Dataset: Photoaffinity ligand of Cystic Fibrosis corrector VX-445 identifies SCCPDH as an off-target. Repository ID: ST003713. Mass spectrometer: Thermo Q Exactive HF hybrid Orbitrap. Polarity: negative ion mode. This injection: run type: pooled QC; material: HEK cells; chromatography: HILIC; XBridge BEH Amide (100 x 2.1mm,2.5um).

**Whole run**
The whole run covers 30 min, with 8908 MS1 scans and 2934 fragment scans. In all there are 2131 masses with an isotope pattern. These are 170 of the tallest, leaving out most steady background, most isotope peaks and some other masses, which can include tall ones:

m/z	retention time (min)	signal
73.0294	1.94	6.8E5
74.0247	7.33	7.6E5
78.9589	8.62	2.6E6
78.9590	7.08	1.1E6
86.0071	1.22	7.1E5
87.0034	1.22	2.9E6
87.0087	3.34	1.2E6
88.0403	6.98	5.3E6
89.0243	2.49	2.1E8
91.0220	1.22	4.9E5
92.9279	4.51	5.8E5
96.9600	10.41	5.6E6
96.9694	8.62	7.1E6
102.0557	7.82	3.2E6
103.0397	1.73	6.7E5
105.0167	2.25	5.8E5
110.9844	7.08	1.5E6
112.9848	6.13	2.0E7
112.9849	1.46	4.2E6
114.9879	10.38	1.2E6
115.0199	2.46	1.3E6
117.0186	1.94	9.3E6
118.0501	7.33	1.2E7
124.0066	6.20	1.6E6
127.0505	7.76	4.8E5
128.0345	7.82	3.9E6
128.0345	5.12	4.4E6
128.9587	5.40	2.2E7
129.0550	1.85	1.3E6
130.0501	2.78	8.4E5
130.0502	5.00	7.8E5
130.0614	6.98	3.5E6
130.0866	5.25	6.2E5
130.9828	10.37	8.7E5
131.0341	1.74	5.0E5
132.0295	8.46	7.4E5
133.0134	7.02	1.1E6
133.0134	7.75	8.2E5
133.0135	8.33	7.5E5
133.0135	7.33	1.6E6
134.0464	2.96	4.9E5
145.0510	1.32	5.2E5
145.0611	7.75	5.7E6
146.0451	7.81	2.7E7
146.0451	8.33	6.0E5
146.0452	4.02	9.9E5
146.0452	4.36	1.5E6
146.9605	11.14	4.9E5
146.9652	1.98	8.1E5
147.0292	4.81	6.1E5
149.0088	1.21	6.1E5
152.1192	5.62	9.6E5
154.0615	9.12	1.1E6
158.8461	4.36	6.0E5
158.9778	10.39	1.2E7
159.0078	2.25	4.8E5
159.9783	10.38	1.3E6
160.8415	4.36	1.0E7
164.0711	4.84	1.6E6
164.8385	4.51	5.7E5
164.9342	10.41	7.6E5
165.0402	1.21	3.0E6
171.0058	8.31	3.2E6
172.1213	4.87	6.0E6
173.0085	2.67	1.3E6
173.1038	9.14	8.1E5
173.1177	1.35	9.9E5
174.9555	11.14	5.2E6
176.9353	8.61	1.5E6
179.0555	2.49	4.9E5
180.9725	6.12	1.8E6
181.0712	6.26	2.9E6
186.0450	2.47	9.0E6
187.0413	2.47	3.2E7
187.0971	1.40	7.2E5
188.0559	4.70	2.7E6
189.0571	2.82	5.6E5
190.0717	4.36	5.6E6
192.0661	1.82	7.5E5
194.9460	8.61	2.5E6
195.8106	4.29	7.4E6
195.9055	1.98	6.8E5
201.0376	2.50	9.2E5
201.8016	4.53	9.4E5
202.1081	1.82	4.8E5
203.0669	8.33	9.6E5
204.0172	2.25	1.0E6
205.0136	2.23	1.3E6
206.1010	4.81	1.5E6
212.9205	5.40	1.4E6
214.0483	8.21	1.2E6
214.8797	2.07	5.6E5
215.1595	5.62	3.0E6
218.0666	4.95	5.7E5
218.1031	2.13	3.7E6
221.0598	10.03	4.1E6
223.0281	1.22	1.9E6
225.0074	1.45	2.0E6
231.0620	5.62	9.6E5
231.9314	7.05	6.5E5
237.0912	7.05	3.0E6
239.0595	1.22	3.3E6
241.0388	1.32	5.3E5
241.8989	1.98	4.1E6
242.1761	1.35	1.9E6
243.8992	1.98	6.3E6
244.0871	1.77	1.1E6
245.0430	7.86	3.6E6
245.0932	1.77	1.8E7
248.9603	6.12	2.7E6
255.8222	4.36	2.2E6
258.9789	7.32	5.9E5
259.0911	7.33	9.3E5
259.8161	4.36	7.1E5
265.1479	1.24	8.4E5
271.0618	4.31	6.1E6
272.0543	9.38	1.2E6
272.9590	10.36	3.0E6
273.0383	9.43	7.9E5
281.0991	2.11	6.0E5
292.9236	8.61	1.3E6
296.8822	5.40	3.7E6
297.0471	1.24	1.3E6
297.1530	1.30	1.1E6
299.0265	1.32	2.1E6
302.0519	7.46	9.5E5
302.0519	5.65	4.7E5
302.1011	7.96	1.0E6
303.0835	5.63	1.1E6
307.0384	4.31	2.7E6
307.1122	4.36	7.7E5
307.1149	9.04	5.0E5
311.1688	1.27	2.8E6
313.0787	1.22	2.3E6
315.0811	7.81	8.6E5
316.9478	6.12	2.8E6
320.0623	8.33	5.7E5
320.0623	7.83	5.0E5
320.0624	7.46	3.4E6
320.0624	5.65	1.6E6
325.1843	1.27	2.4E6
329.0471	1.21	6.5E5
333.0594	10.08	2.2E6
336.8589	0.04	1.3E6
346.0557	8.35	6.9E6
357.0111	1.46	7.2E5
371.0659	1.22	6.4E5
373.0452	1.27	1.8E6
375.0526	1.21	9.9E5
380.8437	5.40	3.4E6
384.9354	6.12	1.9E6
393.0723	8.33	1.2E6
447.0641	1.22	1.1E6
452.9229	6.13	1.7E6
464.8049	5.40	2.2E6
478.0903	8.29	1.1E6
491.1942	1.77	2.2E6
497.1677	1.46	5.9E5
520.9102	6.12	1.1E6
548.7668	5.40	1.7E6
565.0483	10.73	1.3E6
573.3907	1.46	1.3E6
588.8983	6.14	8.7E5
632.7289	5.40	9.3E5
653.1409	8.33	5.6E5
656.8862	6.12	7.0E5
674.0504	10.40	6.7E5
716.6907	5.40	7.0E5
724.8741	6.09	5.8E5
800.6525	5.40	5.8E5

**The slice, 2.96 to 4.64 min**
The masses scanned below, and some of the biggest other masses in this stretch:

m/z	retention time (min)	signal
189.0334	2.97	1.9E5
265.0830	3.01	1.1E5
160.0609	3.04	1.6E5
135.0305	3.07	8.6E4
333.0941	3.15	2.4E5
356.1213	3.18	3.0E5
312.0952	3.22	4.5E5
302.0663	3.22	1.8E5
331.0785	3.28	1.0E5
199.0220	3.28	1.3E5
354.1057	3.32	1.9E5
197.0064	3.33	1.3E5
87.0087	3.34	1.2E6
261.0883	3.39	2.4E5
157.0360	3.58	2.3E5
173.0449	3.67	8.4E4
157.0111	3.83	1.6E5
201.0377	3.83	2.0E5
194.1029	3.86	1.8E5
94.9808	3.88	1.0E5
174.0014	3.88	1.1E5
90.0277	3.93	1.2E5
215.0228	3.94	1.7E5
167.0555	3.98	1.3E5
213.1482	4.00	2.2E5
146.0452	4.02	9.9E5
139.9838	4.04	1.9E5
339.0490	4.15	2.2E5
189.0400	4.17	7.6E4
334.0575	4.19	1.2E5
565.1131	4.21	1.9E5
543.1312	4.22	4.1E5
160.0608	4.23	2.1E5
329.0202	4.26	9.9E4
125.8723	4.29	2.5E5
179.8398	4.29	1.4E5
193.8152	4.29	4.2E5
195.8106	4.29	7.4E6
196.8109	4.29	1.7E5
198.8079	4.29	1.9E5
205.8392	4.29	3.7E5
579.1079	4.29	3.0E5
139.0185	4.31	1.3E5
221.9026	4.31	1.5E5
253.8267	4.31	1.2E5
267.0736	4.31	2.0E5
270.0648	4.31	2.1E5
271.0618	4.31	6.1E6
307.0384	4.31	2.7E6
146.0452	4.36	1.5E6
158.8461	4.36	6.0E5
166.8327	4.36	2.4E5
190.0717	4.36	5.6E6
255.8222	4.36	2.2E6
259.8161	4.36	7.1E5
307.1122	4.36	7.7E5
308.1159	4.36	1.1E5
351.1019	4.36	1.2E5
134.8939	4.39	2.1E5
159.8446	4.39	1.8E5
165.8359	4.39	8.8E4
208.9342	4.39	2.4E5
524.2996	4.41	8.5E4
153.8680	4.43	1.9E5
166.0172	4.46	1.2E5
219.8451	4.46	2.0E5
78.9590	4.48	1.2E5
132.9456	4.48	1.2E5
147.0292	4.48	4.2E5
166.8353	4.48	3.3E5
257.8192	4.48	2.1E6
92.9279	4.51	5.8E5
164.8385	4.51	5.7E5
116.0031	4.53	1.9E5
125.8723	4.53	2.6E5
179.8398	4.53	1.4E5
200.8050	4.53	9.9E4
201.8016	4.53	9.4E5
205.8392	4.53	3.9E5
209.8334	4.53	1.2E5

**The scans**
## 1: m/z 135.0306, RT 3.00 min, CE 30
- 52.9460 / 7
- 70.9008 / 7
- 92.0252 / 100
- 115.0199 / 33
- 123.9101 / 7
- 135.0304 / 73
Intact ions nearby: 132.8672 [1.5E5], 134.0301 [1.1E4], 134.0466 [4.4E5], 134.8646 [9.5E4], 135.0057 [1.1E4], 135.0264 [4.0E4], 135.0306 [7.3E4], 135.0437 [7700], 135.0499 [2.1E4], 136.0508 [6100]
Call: Ion formula C5H3N4O-; adduct and structure open.
Peak assignments: 92.0252 C4H2N3-; 135.0304 C5H3N4O- precursor

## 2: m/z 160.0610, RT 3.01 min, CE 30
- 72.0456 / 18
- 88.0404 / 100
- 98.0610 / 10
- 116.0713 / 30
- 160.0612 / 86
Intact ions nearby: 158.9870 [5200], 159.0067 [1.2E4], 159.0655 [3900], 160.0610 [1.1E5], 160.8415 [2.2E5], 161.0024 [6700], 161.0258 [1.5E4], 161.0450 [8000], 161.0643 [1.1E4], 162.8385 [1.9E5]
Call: Ion formula C6H10NO4-; adduct and structure open. Likely class: Carboxylic acids and derivatives.
Peak assignments: 72.0456 C3H6NO-; 88.0404 C3H6NO2-; 98.0610 C5H8NO-; 116.0713 C5H10NO2-; 160.0612 C6H10NO4- precursor

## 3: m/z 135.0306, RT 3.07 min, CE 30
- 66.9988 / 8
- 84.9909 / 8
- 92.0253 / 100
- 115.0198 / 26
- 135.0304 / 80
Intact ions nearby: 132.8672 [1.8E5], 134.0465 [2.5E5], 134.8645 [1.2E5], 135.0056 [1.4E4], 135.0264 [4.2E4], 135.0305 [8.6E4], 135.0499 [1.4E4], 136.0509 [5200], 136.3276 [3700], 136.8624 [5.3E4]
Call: Ion formula C5H3N4O-; adduct and structure open.
Peak assignments: 92.0253 C4H2N3-; 135.0304 C5H3N4O- precursor

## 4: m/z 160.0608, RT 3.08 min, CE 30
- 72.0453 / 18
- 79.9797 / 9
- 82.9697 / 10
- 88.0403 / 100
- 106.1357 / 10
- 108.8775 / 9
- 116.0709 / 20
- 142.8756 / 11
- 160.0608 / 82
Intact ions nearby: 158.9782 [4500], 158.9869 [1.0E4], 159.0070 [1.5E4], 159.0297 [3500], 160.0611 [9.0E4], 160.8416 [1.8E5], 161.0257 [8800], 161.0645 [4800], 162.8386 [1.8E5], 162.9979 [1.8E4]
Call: Ion formula C6H10NO4-; adduct and structure open.
Peak assignments: 72.0453 C3H6NO-; 88.0403 C3H6NO2-; 116.0709 C5H10NO2-; 160.0608 C6H10NO4- precursor

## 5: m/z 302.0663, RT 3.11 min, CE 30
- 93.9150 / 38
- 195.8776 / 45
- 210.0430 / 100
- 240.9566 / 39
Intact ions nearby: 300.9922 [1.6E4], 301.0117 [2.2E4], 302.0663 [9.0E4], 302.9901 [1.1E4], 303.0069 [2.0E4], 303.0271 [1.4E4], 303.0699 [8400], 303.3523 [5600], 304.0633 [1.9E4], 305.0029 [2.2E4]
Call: Reads as inorganic or metal-containing ion.

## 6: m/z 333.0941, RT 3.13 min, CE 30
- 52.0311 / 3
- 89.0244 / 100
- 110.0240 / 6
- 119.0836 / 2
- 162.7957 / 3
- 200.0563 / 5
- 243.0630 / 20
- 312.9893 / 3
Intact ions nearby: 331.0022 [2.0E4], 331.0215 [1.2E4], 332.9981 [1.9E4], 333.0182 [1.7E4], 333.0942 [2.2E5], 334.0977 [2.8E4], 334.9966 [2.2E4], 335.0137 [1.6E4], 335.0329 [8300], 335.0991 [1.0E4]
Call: Ion formula C12H17N2O9-; adduct and structure open.
Peak assignments: 89.0244 C3H5O3-; 110.0240 C5H4NO2-; 200.0563 C8H10NO5-; 243.0630 C9H11N2O6-

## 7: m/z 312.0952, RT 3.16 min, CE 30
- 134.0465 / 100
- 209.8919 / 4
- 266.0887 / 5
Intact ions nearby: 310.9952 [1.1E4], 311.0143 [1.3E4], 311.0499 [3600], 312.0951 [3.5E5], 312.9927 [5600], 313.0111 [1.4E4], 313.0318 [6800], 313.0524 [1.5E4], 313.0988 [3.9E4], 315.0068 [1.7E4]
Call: Ion formula C11H14N5O6-; adduct and structure open.
Peak assignments: 266.0887 C10H12N5O4-

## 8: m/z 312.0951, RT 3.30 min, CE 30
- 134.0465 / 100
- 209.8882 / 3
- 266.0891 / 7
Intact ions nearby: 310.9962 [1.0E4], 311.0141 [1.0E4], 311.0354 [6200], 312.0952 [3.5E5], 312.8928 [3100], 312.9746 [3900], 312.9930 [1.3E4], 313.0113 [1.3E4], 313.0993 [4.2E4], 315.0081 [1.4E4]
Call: Ion formula C11H14N5O6-; adduct and structure open.
Peak assignments: 266.0891 C10H12N5O4-

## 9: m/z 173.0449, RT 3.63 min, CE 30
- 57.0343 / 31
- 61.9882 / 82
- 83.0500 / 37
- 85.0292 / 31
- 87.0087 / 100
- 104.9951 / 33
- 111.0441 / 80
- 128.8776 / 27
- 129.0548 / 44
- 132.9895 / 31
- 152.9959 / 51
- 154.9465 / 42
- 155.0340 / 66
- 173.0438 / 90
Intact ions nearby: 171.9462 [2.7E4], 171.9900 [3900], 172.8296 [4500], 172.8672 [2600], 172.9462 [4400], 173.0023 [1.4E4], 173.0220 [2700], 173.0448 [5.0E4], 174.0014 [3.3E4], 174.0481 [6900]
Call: Ion formula C7H9O5-; adduct and structure open.
Peak assignments: 57.0343 C3H5O-; 83.0500 C5H7O-; 85.0292 C4H5O2-; 87.0087 C3H3O3-; 111.0441 C6H7O2-; 129.0548 C6H9O3-; 155.0340 C7H7O4-; 173.0438 C7H9O5- precursor

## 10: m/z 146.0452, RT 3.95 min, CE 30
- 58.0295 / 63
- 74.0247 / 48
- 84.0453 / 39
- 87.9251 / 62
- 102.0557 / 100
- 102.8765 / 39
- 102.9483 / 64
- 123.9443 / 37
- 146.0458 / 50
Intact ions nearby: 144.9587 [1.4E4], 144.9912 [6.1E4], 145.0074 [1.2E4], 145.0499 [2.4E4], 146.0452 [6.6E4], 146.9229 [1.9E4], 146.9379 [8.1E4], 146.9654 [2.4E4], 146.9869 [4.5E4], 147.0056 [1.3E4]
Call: Ion formula C5H8NO4-; adduct and structure open.
Peak assignments: 58.0295 C2H4NO-; 74.0247 C2H4NO2-; 84.0453 C4H6NO-; 102.0557 C4H8NO2-; 146.0458 C5H8NO4- precursor

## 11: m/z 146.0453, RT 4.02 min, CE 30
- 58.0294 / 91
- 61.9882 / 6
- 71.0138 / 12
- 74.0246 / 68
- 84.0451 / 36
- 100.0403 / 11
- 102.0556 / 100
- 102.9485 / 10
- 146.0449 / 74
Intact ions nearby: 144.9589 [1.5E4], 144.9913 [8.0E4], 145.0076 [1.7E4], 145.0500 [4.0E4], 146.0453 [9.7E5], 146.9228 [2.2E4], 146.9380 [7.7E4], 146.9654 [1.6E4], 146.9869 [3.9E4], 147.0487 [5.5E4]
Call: Ion formula C5H8NO4-; adduct and structure open.
Peak assignments: 58.0294 C2H4NO-; 71.0138 C3H3O2-; 74.0246 C2H4NO2-; 84.0451 C4H6NO-; 100.0403 C4H6NO2-; 102.0556 C4H8NO2-; 146.0449 C5H8NO4- precursor

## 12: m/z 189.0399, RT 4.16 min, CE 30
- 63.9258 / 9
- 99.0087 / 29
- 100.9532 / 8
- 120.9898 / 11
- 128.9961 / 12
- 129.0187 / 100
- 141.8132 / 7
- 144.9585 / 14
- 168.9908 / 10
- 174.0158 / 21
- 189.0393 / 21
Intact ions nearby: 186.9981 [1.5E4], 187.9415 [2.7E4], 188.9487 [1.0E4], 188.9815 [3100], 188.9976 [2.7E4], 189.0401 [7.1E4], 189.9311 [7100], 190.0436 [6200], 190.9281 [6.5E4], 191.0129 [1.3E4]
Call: Ion formula C7H9O6-; adduct and structure open.
Peak assignments: 99.0087 C4H3O3-; 129.0187 C5H5O4-; 189.0393 C7H9O6- precursor

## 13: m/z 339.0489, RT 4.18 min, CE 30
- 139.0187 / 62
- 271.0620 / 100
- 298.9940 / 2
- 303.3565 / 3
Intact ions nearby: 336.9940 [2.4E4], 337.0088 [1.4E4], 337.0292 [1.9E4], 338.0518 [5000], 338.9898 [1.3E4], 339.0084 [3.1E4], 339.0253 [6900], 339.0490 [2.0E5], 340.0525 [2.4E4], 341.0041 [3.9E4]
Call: Ranked ion formulas (unconfirmed): C18H11O7-, score 0.33.

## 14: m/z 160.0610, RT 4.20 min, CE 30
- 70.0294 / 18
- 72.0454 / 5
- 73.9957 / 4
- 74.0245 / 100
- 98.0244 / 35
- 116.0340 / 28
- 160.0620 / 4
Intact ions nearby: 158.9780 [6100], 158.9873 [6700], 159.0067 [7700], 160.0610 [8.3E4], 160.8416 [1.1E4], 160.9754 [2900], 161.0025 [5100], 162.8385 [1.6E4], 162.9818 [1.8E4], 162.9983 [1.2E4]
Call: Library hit: CC(O)=NC(C(=O)O)C(C)O; C6H11NO4; [M-H]-.
Peak assignments: 70.0294 C3H4NO-; 72.0454 C3H6NO-; 74.0245 C2H4NO2- glycinate; 98.0244 C4H4NO2-; 116.0340 C4H6NO3-; 160.0620 C6H10NO4- precursor

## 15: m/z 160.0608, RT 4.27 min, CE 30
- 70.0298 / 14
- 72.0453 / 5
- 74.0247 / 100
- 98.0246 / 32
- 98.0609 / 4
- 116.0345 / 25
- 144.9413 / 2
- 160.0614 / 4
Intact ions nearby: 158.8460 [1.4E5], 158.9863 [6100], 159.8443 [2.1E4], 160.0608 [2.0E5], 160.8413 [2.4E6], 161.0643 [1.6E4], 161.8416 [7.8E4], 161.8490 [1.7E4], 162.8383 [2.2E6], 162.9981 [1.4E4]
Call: Level 2: C6H11NO4 | [M-H]- | CC(O)=NC(C(=O)O)C(C)O.
Peak assignments: 70.0298 C3H4NO-; 72.0453 C3H6NO-; 74.0247 C2H4NO2- glycinate; 98.0246 C4H4NO2-; 116.0345 C4H6NO3-; 160.0614 C6H10NO4- precursor

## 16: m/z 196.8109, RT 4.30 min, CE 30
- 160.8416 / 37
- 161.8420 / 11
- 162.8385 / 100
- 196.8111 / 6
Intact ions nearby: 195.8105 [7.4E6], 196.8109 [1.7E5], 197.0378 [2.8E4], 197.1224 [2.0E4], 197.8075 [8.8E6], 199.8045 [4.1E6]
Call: Reads as inorganic or metal-containing ion.

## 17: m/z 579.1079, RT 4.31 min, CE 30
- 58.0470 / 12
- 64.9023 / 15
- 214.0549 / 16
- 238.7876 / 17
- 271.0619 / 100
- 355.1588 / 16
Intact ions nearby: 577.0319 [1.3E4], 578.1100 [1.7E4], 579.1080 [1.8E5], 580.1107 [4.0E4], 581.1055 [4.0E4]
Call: Ranked ion formulas (unconfirmed): C29H24O11P-, score 0.22.

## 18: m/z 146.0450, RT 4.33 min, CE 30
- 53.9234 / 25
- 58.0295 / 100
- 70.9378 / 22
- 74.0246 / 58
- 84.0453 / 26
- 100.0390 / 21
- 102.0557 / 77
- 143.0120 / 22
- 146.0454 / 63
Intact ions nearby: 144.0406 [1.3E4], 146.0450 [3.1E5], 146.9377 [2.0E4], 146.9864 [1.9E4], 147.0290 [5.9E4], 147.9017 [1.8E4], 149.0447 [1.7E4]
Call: Ion formula C5H8NO4-; adduct and structure open. Possibly formed in the source.
Peak assignments: 58.0295 C2H4NO-; 74.0246 C2H4NO2-; 84.0453 C4H6NO-; 100.0390 C4H6NO2-; 102.0557 C4H8NO2-; 146.0454 C5H8NO4- precursor

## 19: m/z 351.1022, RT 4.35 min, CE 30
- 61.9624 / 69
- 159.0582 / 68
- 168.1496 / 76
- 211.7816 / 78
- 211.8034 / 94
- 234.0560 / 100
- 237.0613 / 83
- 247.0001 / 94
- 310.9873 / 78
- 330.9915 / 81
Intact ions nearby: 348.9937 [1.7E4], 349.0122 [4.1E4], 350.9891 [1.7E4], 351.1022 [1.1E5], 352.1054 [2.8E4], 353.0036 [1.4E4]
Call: [M-H]- of C16H20N2O5S; best candidate, uncertain: CC(O)C(NS(=O)(=O)c1cccc2c(N(C)C)cccc12)C(=O)O. Much of the strong signal is not assigned to this ion.

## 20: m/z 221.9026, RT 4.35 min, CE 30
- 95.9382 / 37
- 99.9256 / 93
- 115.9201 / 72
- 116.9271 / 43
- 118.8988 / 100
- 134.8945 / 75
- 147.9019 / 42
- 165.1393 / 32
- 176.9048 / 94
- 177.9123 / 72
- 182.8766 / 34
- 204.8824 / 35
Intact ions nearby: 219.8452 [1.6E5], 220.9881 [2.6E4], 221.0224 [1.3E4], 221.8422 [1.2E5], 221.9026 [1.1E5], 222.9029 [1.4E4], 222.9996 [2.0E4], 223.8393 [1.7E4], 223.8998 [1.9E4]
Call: Reads as inorganic or metal-containing ion. The spectrum may be mixed.

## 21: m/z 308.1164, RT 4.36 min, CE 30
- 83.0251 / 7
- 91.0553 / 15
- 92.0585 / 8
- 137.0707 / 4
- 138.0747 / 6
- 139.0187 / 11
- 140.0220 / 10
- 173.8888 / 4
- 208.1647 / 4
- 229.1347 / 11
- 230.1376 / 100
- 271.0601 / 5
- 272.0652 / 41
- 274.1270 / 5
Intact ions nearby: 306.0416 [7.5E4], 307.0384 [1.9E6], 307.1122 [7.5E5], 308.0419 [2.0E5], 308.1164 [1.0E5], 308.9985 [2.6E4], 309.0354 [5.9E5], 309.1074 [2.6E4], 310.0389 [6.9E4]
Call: Ion formula probably C15H19N2O3S-. The selected precursor is its M+1 isotope peak. The spectrum may be mixed.

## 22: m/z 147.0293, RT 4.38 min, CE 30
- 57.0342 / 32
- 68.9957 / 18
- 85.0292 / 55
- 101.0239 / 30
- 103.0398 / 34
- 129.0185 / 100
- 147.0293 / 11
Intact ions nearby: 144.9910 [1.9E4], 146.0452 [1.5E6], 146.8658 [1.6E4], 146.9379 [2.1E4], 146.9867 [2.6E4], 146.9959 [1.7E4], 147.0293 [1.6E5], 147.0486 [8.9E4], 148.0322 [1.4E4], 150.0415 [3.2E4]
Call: Ion formula C5H7O5-; adduct and structure open.
Peak assignments: 57.0342 C3H5O-; 85.0292 C4H5O2-; 101.0239 C4H5O3-; 103.0398 C4H7O3-; 129.0185 C5H5O4-; 147.0293 C5H7O5- precursor

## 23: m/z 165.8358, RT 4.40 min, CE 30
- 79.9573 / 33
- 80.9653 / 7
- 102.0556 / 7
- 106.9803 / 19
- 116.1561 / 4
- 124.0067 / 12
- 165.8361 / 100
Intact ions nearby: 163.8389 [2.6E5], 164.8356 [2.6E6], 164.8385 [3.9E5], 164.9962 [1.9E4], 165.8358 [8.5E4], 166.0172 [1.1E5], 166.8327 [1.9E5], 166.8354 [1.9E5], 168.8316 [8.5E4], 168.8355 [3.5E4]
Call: Reads as inorganic or metal-containing ion. The spectrum may be mixed.

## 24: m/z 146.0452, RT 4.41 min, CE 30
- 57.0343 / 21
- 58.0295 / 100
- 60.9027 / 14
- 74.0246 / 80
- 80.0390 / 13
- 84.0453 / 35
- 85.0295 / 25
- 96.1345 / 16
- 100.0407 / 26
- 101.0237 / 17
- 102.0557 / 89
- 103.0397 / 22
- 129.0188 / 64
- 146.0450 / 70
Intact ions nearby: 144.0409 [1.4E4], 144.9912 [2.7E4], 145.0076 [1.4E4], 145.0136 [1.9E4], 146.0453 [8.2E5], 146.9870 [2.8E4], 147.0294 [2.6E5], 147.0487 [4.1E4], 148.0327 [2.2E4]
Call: Ion formula C5H8NO4-; adduct and structure open. Possibly formed in the source.
Peak assignments: 57.0343 C3H5O-; 58.0295 C2H4NO-; 74.0246 C2H4NO2-; 84.0453 C4H6NO-; 85.0295 C4H5O2-; 100.0407 C4H6NO2-; 101.0237 C4H5O3-; 102.0557 C4H8NO2-; 103.0397 C4H7O3-; 129.0188 C5H5O4-; 146.0450 C5H8NO4- precursor

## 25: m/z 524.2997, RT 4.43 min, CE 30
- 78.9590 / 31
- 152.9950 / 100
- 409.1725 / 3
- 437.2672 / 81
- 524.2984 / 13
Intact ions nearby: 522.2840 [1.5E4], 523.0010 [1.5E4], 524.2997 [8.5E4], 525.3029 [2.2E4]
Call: Probably LPS 18:0, C24H48NO9P, as [M-H]-.
Peak assignments: 78.9590 O3P-; 152.9950 C3H6O5P-; 437.2672 C21H42O7P-; 524.2984 C24H47NO9P- precursor

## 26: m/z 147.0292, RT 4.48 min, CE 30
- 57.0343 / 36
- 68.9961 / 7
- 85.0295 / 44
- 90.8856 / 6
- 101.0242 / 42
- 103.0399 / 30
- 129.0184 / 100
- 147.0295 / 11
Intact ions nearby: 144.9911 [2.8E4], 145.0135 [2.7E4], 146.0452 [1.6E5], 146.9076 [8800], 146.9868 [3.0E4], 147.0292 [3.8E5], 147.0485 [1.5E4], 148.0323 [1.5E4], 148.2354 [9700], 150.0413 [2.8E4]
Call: Ion formula C5H7O5-; adduct and structure open.
Peak assignments: 57.0343 C3H5O-; 85.0295 C4H5O2-; 101.0242 C4H5O3-; 103.0399 C4H7O3-; 129.0184 C5H5O4-; 147.0295 C5H7O5- precursor

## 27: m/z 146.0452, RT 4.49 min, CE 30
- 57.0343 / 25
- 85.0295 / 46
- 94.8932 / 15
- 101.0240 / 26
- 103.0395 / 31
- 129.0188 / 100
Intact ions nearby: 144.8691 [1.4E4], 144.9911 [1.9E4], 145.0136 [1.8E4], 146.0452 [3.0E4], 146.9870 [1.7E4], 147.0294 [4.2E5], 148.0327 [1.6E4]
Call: Ion formula C5H8NO4-; adduct and structure open. Possibly formed in the source.
Peak assignments: 57.0343 C3H5O-; 85.0295 C4H5O2-; 101.0240 C4H5O3-; 103.0395 C4H7O3-; 129.0188 C5H5O4-

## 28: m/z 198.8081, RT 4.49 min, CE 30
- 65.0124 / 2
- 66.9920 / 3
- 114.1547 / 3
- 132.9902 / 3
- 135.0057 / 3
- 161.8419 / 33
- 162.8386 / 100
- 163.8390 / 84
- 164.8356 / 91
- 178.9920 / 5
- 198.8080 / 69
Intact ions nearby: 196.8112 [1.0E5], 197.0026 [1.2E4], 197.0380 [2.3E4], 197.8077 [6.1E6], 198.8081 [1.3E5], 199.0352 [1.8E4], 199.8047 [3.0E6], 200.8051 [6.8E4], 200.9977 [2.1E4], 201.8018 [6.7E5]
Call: Reads as inorganic or metal-containing ion.

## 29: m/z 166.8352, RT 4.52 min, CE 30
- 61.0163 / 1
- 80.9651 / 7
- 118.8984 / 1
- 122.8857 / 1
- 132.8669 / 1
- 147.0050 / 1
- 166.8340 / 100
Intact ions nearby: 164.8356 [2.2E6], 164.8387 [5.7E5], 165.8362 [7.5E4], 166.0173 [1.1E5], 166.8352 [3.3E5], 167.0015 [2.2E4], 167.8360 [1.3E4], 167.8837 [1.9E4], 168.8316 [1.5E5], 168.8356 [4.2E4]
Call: Reads as inorganic or metal-containing ion.

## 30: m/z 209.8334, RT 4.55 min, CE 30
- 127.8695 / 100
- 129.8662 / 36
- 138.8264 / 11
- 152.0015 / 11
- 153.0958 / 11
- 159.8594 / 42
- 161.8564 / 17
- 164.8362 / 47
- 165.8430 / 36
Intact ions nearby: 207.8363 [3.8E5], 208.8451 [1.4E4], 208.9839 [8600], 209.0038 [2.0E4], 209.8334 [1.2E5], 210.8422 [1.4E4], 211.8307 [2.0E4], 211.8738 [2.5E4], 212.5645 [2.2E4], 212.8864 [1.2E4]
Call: Reads as inorganic or metal-containing ion.

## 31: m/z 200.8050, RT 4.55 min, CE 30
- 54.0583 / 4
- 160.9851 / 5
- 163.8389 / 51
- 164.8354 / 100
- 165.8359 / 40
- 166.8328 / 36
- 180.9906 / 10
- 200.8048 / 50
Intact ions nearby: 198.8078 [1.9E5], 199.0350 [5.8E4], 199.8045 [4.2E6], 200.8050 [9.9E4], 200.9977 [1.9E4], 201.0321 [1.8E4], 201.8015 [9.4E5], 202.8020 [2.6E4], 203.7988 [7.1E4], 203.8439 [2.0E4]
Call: Reads as inorganic or metal-containing ion.

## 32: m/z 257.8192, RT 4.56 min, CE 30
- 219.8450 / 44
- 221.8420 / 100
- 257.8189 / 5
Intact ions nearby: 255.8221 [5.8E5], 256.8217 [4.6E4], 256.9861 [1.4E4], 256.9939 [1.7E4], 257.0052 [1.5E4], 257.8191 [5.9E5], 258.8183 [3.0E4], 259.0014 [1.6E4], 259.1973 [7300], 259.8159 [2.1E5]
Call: Reads as inorganic or metal-containing ion. This scan alone may not settle the call.

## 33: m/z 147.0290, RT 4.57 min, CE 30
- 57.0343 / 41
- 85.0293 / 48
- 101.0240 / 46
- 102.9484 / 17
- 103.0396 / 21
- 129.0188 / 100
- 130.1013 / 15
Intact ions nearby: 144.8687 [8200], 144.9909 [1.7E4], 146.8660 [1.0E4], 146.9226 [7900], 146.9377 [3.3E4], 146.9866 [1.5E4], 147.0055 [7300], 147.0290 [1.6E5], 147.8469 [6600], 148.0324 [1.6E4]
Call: Ion formula C5H7O5-; adduct and structure open.
Peak assignments: 57.0343 C3H5O-; 85.0293 C4H5O2-; 101.0240 C4H5O3-; 103.0396 C4H7O3-; 129.0188 C5H5O4-

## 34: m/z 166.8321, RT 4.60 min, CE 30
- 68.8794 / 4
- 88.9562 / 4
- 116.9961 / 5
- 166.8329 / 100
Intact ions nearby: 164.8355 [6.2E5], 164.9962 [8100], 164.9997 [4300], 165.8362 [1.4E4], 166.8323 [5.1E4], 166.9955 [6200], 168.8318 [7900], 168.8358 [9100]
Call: Reads as inorganic or metal-containing ion. This scan alone may not settle the call.

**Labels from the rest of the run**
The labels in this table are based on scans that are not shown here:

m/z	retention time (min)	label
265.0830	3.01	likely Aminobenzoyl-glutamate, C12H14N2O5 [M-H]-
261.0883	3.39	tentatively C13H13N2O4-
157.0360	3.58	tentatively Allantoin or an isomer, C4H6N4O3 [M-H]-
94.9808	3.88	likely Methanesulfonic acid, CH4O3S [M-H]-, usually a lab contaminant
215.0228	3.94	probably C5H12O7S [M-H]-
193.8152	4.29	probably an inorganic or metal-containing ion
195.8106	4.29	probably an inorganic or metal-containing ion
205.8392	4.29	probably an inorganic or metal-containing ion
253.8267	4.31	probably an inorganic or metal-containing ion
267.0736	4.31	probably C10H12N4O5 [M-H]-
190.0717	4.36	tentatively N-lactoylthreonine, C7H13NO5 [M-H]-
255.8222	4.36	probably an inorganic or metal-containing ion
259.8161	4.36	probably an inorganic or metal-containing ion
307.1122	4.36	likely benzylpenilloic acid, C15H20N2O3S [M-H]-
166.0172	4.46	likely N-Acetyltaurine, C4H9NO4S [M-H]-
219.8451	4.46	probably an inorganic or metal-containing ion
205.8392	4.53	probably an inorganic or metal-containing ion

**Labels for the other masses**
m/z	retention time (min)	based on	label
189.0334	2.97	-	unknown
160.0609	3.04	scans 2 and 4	C6H10NO4-
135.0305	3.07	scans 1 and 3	C5H3N4O-
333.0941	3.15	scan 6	C12H17N2O9-
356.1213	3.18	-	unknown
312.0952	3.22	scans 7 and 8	C11H14N5O6-
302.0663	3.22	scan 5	probably an inorganic or metal-containing ion
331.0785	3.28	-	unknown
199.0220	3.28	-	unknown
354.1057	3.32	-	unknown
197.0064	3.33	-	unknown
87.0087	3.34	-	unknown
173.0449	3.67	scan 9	C7H9O5-
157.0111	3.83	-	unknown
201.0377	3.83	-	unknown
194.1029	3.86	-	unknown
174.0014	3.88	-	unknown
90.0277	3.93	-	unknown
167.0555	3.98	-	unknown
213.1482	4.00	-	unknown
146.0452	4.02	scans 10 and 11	C5H8NO4-
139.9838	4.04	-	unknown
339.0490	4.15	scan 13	unknown
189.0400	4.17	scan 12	C7H9O6-
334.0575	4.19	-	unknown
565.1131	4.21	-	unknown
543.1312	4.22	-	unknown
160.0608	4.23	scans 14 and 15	putatively CC(O)=NC(C(=O)O)C(C)O, C6H11NO4 [M-H]-
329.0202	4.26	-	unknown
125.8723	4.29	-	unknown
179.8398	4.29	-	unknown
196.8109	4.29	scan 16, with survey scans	probably an isotope peak of 195.8106
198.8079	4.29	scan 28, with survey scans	probably an isotope peak of 195.8106
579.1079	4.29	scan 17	unknown
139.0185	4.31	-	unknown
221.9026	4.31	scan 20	probably an inorganic or metal-containing ion
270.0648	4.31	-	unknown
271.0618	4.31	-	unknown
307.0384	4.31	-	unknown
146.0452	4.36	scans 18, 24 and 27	C5H8NO4-
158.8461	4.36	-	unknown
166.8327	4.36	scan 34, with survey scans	probably an isotope peak of 164.8355
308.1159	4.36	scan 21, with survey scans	probably an isotope peak of 307.1122
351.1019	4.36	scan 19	tentatively CC(O)C(NS(=O)(=O)c1cccc2c(N(C)C)cccc12)C(=O)O, C16H20N2O5S [M-H]- (the spectrum may be mixed)
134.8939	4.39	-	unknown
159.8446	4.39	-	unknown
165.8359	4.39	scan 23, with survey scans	probably an isotope peak of 163.8389
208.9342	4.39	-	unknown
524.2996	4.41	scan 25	likely LPS 18:0, C24H48NO9P [M-H]-
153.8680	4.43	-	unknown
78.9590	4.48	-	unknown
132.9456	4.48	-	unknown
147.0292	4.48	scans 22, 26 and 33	C5H7O5-
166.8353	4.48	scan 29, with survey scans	probably an isotope peak of 164.8385
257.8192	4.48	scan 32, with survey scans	probably an isotope peak of 255.8222
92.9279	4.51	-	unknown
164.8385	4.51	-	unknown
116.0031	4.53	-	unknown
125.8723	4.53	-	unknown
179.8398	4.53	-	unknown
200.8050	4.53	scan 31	probably an inorganic or metal-containing ion
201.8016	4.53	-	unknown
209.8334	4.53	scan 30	probably an inorganic or metal-containing ion